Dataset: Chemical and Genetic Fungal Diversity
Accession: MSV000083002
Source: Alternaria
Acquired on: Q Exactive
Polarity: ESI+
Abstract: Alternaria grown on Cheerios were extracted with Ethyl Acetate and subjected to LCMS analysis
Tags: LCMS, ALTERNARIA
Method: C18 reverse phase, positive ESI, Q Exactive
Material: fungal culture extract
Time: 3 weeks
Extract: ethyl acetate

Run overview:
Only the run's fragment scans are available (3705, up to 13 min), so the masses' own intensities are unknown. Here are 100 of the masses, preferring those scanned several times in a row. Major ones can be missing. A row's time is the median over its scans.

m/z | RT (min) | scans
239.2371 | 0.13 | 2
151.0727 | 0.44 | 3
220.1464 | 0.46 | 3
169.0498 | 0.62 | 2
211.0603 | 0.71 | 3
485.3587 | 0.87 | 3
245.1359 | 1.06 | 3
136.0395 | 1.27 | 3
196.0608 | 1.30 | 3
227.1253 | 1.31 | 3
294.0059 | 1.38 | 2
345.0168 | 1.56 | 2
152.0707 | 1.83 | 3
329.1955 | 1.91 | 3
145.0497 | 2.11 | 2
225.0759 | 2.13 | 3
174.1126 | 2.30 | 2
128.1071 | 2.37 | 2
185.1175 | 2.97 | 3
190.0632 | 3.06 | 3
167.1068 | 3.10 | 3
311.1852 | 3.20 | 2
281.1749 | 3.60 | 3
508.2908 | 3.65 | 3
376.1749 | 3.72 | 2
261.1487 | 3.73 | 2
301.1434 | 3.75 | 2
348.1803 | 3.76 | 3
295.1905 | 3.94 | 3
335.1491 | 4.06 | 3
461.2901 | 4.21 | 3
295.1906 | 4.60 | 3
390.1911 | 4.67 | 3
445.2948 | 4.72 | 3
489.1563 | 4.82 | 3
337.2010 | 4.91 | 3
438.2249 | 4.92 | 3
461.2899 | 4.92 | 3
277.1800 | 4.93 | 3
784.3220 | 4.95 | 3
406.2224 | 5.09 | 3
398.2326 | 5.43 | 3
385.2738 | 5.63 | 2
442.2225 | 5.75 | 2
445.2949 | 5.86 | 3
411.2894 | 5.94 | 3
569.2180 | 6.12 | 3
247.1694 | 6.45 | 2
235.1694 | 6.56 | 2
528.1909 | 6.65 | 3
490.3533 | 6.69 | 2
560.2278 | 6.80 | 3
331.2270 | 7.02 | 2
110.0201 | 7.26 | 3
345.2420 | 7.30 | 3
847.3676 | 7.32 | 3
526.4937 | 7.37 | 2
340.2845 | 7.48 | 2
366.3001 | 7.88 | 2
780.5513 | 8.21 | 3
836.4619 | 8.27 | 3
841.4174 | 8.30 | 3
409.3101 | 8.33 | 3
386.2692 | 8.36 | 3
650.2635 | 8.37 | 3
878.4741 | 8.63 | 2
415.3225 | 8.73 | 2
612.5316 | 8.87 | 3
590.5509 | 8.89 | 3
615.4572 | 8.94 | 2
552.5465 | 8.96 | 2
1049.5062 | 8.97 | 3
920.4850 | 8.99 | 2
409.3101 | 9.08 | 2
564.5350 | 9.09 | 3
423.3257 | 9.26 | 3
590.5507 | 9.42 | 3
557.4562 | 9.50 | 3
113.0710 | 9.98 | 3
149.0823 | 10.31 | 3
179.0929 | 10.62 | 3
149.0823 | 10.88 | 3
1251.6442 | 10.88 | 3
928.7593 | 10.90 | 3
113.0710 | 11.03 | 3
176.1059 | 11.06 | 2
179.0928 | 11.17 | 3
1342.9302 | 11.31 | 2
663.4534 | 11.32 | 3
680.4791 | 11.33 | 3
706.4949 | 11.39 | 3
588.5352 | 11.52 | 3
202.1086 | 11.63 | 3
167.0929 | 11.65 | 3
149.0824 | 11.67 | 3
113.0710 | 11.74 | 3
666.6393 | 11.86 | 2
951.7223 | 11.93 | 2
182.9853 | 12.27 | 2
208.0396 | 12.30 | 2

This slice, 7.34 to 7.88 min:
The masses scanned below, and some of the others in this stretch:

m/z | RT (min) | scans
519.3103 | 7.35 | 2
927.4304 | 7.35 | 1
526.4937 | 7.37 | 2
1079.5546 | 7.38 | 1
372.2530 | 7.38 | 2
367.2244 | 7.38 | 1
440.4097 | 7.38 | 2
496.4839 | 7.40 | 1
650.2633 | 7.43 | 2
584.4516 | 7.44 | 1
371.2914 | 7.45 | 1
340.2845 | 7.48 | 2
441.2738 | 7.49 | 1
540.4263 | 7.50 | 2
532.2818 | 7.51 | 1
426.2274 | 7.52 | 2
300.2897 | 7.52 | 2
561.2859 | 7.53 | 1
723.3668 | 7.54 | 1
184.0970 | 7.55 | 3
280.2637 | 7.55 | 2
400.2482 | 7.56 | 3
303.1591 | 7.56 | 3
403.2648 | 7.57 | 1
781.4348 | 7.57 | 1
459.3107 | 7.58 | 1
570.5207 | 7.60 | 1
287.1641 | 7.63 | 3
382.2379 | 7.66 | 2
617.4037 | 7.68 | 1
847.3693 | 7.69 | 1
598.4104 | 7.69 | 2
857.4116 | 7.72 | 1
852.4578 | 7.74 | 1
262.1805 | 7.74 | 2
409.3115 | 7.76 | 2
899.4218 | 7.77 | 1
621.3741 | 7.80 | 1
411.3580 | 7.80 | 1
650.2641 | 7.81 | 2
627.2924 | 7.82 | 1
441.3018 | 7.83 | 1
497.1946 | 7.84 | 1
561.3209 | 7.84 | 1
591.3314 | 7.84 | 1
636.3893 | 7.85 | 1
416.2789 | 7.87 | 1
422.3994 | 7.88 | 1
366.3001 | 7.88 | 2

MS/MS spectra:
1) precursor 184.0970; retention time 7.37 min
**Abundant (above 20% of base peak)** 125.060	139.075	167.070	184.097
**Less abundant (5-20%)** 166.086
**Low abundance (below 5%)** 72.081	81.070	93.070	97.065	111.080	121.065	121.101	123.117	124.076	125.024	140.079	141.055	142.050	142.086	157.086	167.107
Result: Ion C9H14NO3+, likely [M+H]+ of C9H13NO3; structure open. Estimated probability 0.92.
Peak formulas, by exact mass:
72.081 = C4H10N+
81.070 = C6H9+
93.070 = C7H9+ (C2H5NO3 lost)
97.065 = C6H9O+ (C3H5NO2 lost)
111.080 = C7H11O+ (C2H3NO2 lost)
121.065 = C8H9O+ (CH5NO2 lost)
124.076 = C7H10NO+ (C2H4O2 lost)
125.024 = C6H5O3+ (C3H9N lost)
125.060 = C7H9O2+ (C2H5NO lost)
139.075 = C8H11O2+ (CH3NO lost)
141.055 = C7H9O3+ (C2H5N lost)
142.050 = C6H8NO3+ (C3H6 lost)
142.086 = C7H12NO2+ (C2H2O lost)
157.086 = C8H13O3+ (HCN lost)
166.086 = C9H12NO2+ (H2O lost)
167.070 = C9H11O3+ (NH3 lost)
184.097 = C9H14NO3+ (precursor)
Ranked candidates for C9H13NO3 [M+H]+:
3-Aipta, CC(=O)C1=C(O)C(C(C)C)NC1=O 15%
something else 85%

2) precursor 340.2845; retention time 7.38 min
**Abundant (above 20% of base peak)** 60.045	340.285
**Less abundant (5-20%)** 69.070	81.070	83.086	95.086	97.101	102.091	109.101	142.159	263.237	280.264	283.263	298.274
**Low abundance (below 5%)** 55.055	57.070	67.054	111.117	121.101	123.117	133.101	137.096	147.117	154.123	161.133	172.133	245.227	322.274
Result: Ion C20H38NO3+, likely [M+H]+ of C20H37NO3; structure open. Estimated probability 0.80. Class: Fatty Acyls.
Peak formulas, by exact mass:
55.055 = C4H7+
57.070 = C4H9+
60.045 = C2H6NO+
67.054 = C5H7+
69.070 = C5H9+
81.070 = C6H9+
83.086 = C6H11+
95.086 = C7H11+
97.101 = C7H13+
102.091 = C5H12NO+
109.101 = C8H13+
111.117 = C8H15+
121.101 = C9H13+
123.117 = C9H15+
133.101 = C10H13+
137.096 = C9H13O+
142.159 = C9H20N+
147.117 = C11H15+
154.123 = C9H16NO+
161.133 = C12H17+
172.133 = C9H18NO2+
245.227 = C18H29+
263.237 = C18H31O+ (C2H7NO2 lost)
280.264 = C18H34NO+ (C2H4O2 lost)
283.263 = C18H35O2+ (C2H3NO lost)
298.274 = C18H36NO2+ (C2H2O lost)
322.274 = C20H36NO2+ (H2O lost)
340.285 = C20H38NO3+ (precursor)

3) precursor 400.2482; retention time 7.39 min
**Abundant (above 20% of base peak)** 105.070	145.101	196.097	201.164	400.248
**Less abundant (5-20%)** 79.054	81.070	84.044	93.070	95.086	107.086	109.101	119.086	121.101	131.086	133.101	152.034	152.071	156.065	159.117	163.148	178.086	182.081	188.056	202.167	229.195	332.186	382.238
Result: [M+H]+, C24H33NO4, CC=CC=CC1C=CC2CC(C)CCC2C1(C)C(O)=C1C(=O)C(C(C)O)N=C1O, Altersetin [level 2] Could also be CC=CC=CC1C=CC2CC(C)CCC2C1(C)C(=O)c1c(O)[nH]c(C(C)O)c1O. Belongs to Pyrrolines.
Peak formulas, by exact mass:
79.054 = C6H7+
81.070 = C6H9+
84.044 = C4H6NO+
93.070 = C7H9+
95.086 = C7H11+
105.070 = C8H9+
107.086 = C8H11+
109.101 = C8H13+
119.086 = C9H11+
121.101 = C9H13+
131.086 = C10H11+
133.101 = C10H13+
145.101 = C11H13+
152.034 = C7H6NO3+
152.071 = C8H10NO2+
156.065 = C7H10NO3+
159.117 = C12H15+
163.148 = C12H19+
178.086 = C10H12NO2+
182.081 = C9H12NO3+
196.097 = C10H14NO3+
201.164 = C15H21+
332.186 = C19H26NO4+ (C5H8 lost)
382.238 = C24H32NO3+ (H2O lost)
400.248 = C24H34NO4+ (precursor)

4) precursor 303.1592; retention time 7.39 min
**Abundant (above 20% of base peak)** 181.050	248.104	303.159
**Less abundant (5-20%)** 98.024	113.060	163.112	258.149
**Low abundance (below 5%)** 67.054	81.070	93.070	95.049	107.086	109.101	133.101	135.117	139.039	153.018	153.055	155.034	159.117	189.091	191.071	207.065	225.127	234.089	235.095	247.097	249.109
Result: Ion C18H23O4+, likely [M+H]+ of C18H22O4; structure open. Estimated probability 0.95.
Peak formulas, by exact mass:
67.054 = C5H7+
81.070 = C6H9+
93.070 = C7H9+
95.049 = C6H7O+
107.086 = C8H11+
109.101 = C8H13+
113.060 = C6H9O2+
133.101 = C10H13+
135.117 = C10H15+
139.039 = C7H7O3+
153.018 = C7H5O4+
153.055 = C8H9O3+
155.034 = C7H7O4+
159.117 = C12H15+
163.112 = C11H15O+
181.050 = C9H9O4+
189.091 = C12H13O2+
191.071 = C11H11O3+
207.065 = C11H11O4+ (C7H12 lost)
225.127 = C16H17O+ (C2H6O3 lost)
234.089 = C13H14O4+•
247.097 = C14H15O4+ (C4H8 lost)
248.104 = C14H16O4+•
303.159 = C18H23O4+ (precursor)
Ranked candidates for C18H22O4 [M+H]+:
prosolanapyrone III, CC=CC=CCCCCC=Cc1cc(OC)c(C=O)c(=O)o1 21%
C=C1CCC(=C(C)C)CC1CC1=C(O)C(=O)C(OC)=CC1=O 9%
Solanapyrone A, COc1cc(C2C(C)C=CC3CCCCC32)oc(=O)c1C=O 7%
something else 63%

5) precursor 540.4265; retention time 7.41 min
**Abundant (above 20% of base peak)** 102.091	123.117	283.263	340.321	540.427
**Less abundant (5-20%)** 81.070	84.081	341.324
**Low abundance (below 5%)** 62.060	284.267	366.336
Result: Ion C31H58NO6+, likely [M+H]+ of C31H57NO6; structure open. Estimated probability 0.96. Class: Fatty Acyls.
Peak formulas, by exact mass:
62.060 = C2H8NO+
81.070 = C6H9+
84.081 = C5H10N+
102.091 = C5H12NO+
123.117 = C9H15+
283.263 = C18H35O2+
340.321 = C21H42NO2+
366.336 = C23H44NO2+
540.427 = C31H58NO6+ (precursor)
Ranked candidates for C31H57NO6 [M+H]+:
CCCCCCCCCCCCCCCC(=O)OCCN1C(C)(C)CC(OC(=O)CCC(=O)O)CC1(C)C (in silico) 23%
something else 77%

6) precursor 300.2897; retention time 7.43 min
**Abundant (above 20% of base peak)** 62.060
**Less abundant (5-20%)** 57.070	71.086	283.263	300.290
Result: [M+H]+, C18H37NO2, C(CCC)CCCCCCCCCCCC(=O)NCCO, Palmitoylethanolamide [level 2] The spectrum does not place double bonds or branches. Compound class: Organic acids and derivatives > Carboximidic acids and derivatives.
Peak formulas, by exact mass:
57.070 = C4H9+
62.060 = C2H8NO+
71.086 = C5H11+
283.263 = C18H35O2+ (NH3 lost)
300.290 = C18H38NO2+ (precursor)

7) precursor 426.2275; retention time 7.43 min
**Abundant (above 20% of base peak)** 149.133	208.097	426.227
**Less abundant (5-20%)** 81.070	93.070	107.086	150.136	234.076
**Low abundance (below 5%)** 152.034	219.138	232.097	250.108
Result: Composition C25H32NO5+; not identified further. Estimated probability 0.93.
Peak formulas, by exact mass:
81.070 = C6H9+
93.070 = C7H9+
107.086 = C8H11+
149.133 = C11H17+
152.034 = C7H6NO3+
208.097 = C11H14NO3+
219.138 = C14H19O2+
232.097 = C13H14NO3+
234.076 = C12H12NO4+
250.108 = C13H16NO4+
426.227 = C25H32NO5+ (precursor)

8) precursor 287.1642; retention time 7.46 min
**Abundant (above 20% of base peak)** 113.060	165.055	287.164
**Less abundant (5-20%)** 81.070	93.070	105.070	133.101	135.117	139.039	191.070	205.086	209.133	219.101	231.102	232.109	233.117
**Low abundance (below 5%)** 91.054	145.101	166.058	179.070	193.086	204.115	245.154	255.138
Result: Composition C18H23O3+; not identified further. Estimated probability 0.99.
Peak formulas, by exact mass:
81.070 = C6H9+
91.054 = C7H7+
93.070 = C7H9+
105.070 = C8H9+
113.060 = C6H9O2+
133.101 = C10H13+
135.117 = C10H15+
139.039 = C7H7O3+
145.101 = C11H13+
165.055 = C9H9O3+
179.070 = C10H11O3+
191.070 = C11H11O3+ (C7H12 lost)
193.086 = C11H13O3+ (C7H10 lost)
205.086 = C12H13O3+ (C6H10 lost)
209.133 = C16H17+ (C2H6O3 lost)
219.101 = C13H15O3+ (C5H8 lost)
231.102 = C14H15O3+ (C4H8 lost)
232.109 = C14H16O3+•
233.117 = C14H17O3+ (C4H6 lost)
245.154 = C16H21O2+ (C2H2O lost)
255.138 = C17H19O2+ (CH4O lost)
287.164 = C18H23O3+ (precursor)

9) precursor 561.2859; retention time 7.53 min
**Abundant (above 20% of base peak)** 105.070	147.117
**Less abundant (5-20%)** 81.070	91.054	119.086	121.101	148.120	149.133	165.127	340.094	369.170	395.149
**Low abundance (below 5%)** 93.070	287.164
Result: Formula candidates: C34H41O7+ 0.35. Small ions: 165.127 C11H17O+, 149.133 C11H17+, 147.117 C11H15+, 121.101 C9H13+, 119.086 C9H11+, 105.070 C8H9+, 91.054 C7H7+, 81.070 C6H9+.

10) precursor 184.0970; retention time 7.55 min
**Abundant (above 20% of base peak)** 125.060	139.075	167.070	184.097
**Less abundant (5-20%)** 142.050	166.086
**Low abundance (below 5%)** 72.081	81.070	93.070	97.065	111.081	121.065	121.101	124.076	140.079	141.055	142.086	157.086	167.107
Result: Ion C9H14NO3+, likely [M+H]+ of C9H13NO3; structure open. Estimated probability 0.92.
Peak formulas, by exact mass:
72.081 = C4H10N+
81.070 = C6H9+
93.070 = C7H9+ (C2H5NO3 lost)
97.065 = C6H9O+ (C3H5NO2 lost)
111.081 = C7H11O+ (C2H3NO2 lost)
121.065 = C8H9O+ (CH5NO2 lost)
124.076 = C7H10NO+ (C2H4O2 lost)
125.060 = C7H9O2+ (C2H5NO lost)
139.075 = C8H11O2+ (CH3NO lost)
141.055 = C7H9O3+ (C2H5N lost)
142.050 = C6H8NO3+ (C3H6 lost)
142.086 = C7H12NO2+ (C2H2O lost)
157.086 = C8H13O3+ (HCN lost)
166.086 = C9H12NO2+ (H2O lost)
167.070 = C9H11O3+ (NH3 lost)
184.097 = C9H14NO3+ (precursor)
Ranked candidates for C9H13NO3 [M+H]+:
3-Aipta, CC(=O)C1=C(O)C(C(C)C)NC1=O 15%
something else 85%

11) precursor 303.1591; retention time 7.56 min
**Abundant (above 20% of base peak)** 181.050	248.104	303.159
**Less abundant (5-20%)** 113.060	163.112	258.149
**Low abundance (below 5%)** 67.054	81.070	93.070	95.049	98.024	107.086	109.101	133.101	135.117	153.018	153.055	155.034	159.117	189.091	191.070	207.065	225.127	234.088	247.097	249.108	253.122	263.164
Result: Composition C18H23O4+; not identified further. Estimated probability 0.99.
Peak formulas, by exact mass:
67.054 = C5H7+
81.070 = C6H9+
93.070 = C7H9+
95.049 = C6H7O+
107.086 = C8H11+
109.101 = C8H13+
113.060 = C6H9O2+
133.101 = C10H13+
135.117 = C10H15+
153.018 = C7H5O4+
153.055 = C8H9O3+
155.034 = C7H7O4+
159.117 = C12H15+
163.112 = C11H15O+
181.050 = C9H9O4+
189.091 = C12H13O2+
191.070 = C11H11O3+
207.065 = C11H11O4+ (C7H12 lost)
225.127 = C16H17O+ (C2H6O3 lost)
234.088 = C13H14O4+•
247.097 = C14H15O4+ (C4H8 lost)
248.104 = C14H16O4+•
253.122 = C17H17O2+
303.159 = C18H23O4+ (precursor)

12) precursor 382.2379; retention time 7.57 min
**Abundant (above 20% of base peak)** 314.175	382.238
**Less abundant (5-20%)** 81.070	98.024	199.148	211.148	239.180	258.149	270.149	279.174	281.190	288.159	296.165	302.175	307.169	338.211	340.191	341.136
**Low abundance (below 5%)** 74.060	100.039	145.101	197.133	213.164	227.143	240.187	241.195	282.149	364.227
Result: Composition C24H32NO3+; not identified further. Estimated probability 1.00.
Peak formulas, by exact mass:
74.060 = C3H8NO+
81.070 = C6H9+
98.024 = C4H4NO2+
100.039 = C4H6NO2+
145.101 = C11H13+
197.133 = C15H17+
199.148 = C15H19+
211.148 = C16H19+
213.164 = C16H21+
227.143 = C16H19O+
239.180 = C18H23+
240.187 = C18H24+•
241.195 = C18H25+
258.149 = C16H20NO2+
270.149 = C17H20NO2+
279.174 = C20H23O+
281.190 = C20H25O+
282.149 = C18H20NO2+
288.159 = C17H22NO3+ (C7H10 lost)
296.165 = C19H22NO2+ (C5H10O lost)
302.175 = C18H24NO3+ (C6H8 lost)
307.169 = C21H23O2+ (C3H9NO lost)
314.175 = C19H24NO3+ (C5H8 lost)
338.211 = C22H28NO2+ (C2H4O lost)
340.191 = C21H26NO3+ (C3H6 lost)
364.227 = C24H30NO2+ (H2O lost)
382.238 = C24H32NO3+ (precursor)

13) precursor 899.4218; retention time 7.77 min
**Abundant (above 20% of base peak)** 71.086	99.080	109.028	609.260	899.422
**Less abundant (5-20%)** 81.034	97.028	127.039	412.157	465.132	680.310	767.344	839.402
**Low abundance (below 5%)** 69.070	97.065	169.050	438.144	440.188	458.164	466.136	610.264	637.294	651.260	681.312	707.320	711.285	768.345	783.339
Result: Ion formula probably C42H68NaO19+. Estimated probability 0.51.
Peak formulas, by exact mass:
69.070 = C5H9+
71.086 = C5H11+
81.034 = C5H5O+
97.028 = C5H5O2+
97.065 = C6H9O+
99.080 = C6H11O+
109.028 = C6H5O2+
127.039 = C6H7O3+
169.050 = C8H9O4+
609.260 = C23H45O18+
637.294 = C25H49O18+
711.285 = C32H48NaO16+
767.344 = C36H56NaO16+
783.339 = C36H56NaO17+
839.402 = C40H64NaO17+ (C2H4O2 lost)
899.422 = C42H68NaO19+ (precursor)

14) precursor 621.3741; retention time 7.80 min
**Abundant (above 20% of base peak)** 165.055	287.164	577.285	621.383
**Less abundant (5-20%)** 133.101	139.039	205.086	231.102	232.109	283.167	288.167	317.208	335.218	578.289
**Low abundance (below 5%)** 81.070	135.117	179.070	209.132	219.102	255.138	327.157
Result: Small ions: 139.039 C7H7O3+, 133.101 C10H13+.

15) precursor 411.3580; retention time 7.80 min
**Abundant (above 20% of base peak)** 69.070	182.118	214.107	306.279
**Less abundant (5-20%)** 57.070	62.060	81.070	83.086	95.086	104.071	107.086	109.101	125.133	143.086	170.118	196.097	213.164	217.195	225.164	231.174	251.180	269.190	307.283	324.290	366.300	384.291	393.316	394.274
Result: Small ions: 170.118 C9H16NO2+, 143.086 C11H11+, 125.133 C9H17+, 109.101 C8H13+, 107.086 C8H11+, 104.071 C4H10NO2+, 95.086 C7H11+, 83.086 C6H11+, 81.070 C6H9+, 69.070 C5H9+, 62.060 C2H8NO+, 57.070 C4H9+.

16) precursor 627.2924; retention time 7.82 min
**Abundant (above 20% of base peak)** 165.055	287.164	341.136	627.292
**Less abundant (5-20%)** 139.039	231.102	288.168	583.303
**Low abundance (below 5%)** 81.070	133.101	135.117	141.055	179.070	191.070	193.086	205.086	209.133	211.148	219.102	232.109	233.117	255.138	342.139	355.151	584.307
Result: Ion formula probably C36H44NaO8+. This ion alone may not settle the call. Estimated probability 0.63.
Peak formulas, by exact mass:
81.070 = C6H9+
133.101 = C10H13+
135.117 = C10H15+
139.039 = C7H7O3+
141.055 = C7H9O3+
165.055 = C9H9O3+
179.070 = C10H11O3+
191.070 = C11H11O3+
193.086 = C11H13O3+
205.086 = C12H13O3+
209.133 = C16H17+
211.148 = C16H19+
219.102 = C13H15O3+
231.102 = C14H15O3+
233.117 = C14H17O3+
255.138 = C17H19O2+
287.164 = C18H23O3+
341.136 = C18H22NaO5+
355.151 = C19H24NaO5+
583.303 = C35H44NaO6+ (CO2 lost)
627.292 = C36H44NaO8+ (precursor)

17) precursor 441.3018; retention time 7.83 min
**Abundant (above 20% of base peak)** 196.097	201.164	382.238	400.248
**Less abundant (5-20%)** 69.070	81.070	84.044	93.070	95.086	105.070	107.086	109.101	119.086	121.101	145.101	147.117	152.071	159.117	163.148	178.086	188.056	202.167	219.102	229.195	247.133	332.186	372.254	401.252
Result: Small ions: 163.148 C12H19+, 159.117 C12H15+, 152.071 C8H10NO2+, 147.117 C11H15+, 145.101 C11H13+, 121.101 C9H13+, 119.086 C9H11+, 109.101 C8H13+, 107.086 C8H11+, 105.070 C8H9+, 95.086 C7H11+, 93.070 C7H9+, 84.044 C4H6NO+, 81.070 C6H9+, 69.070 C5H9+.

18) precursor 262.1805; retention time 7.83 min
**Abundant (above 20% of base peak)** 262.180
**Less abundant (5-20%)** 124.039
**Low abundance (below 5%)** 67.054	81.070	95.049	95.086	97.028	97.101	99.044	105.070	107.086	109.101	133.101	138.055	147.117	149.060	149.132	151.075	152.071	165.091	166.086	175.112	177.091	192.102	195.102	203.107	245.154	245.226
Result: Ion C16H24NO2+, likely [M+H]+ of C16H23NO2; structure open. Estimated probability 0.88.
Peak formulas, by exact mass:
67.054 = C5H7+
81.070 = C6H9+
95.049 = C6H7O+
95.086 = C7H11+
97.028 = C5H5O2+
97.101 = C7H13+
99.044 = C5H7O2+
105.070 = C8H9+
107.086 = C8H11+
109.101 = C8H13+
124.039 = C6H6NO2+
133.101 = C10H13+
138.055 = C7H8NO2+
147.117 = C11H15+
149.060 = C9H9O2+
149.132 = C11H17+
151.075 = C9H11O2+
152.071 = C8H10NO2+
165.091 = C10H13O2+ (C6H11N lost)
166.086 = C9H12NO2+ (C7H12 lost)
175.112 = C12H15O+ (C4H9NO lost)
177.091 = C11H13O2+ (C5H11N lost)
192.102 = C11H14NO2+ (C5H10 lost)
203.107 = C13H15O2+ (C3H9N lost)
245.154 = C16H21O2+ (NH3 lost)
262.180 = C16H24NO2+ (precursor)
Ranked candidates for C16H23NO2 [M+H]+:
deoxy-PF1140, CC1CC(C)C2c3c(ccnc3O)OC(C)C2(C)C1 4%
C=CC1(C)CC(C)CC(C)C1c1c(O)cc[nH]c1=O 4%
CCC1CC(CC)C2C3CC(c4c(O)[nH]c(O)c43)C12 3%
something else 89%

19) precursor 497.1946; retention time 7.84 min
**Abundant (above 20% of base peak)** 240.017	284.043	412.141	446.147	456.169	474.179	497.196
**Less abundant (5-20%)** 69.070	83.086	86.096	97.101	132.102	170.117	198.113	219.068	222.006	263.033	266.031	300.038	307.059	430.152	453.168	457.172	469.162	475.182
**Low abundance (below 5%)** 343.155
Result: Small ions: 170.117 C9H16NO2+, 132.102 C6H14NO2+, 97.101 C7H13+, 86.096 C5H12N+, 83.086 C6H11+, 69.070 C5H9+.

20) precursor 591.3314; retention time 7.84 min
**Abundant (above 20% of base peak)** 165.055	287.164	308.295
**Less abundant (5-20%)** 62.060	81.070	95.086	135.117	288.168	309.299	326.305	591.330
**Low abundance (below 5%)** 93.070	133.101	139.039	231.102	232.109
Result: Small ions: 135.117 C10H15+, 95.086 C7H11+, 81.070 C6H9+, 62.060 C2H8NO+.

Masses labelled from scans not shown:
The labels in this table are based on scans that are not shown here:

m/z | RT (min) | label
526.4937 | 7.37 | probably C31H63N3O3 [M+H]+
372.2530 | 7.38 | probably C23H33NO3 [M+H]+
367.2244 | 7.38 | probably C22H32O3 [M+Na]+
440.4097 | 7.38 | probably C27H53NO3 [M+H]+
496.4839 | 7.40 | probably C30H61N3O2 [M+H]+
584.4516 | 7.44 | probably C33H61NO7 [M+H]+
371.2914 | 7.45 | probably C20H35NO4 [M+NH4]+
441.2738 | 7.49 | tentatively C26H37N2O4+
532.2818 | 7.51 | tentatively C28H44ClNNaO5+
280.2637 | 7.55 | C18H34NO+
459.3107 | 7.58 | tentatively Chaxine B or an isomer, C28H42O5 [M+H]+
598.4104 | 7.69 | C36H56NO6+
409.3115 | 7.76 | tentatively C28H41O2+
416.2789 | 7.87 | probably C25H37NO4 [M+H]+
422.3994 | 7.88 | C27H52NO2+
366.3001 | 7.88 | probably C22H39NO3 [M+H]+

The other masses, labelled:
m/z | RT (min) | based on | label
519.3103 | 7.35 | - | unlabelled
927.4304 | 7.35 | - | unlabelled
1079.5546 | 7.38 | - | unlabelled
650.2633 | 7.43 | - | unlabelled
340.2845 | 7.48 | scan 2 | probably C20H37NO3 [M+H]+
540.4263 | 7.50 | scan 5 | probably C31H57NO6 [M+H]+
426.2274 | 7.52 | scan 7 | C25H32NO5+
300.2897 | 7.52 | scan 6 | putatively Palmitoylethanolamide or an isomer, C18H37NO2 [M+H]+
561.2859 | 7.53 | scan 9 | unlabelled
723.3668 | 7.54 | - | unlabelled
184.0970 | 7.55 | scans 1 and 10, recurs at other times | probably C9H13NO3 [M+H]+ (perhaps background, or a peak's tail)
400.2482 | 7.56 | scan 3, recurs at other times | putatively Altersetin or an isomer, C24H33NO4 [M+H]+ (perhaps background, or a peak's tail)
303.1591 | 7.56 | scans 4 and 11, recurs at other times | probably C18H22O4 [M+H]+ (perhaps background, or a peak's tail)
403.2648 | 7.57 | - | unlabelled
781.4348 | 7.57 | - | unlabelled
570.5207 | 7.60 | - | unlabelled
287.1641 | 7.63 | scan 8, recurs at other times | C18H23O3+ (perhaps background, or a peak's tail)
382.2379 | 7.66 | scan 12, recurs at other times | C24H32NO3+ (perhaps background, or a peak's tail)
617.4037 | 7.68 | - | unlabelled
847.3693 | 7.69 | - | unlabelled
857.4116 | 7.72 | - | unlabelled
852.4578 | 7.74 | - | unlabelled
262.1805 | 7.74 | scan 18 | probably C16H23NO2 [M+H]+
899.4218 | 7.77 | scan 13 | tentatively C42H68NaO19+
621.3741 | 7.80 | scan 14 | unlabelled
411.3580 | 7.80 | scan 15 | unlabelled
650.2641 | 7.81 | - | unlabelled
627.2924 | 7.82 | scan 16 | tentatively C36H44NaO8+
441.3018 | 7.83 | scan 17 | unlabelled
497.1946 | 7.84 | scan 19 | unlabelled
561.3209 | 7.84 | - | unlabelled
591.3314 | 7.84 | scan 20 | unlabelled
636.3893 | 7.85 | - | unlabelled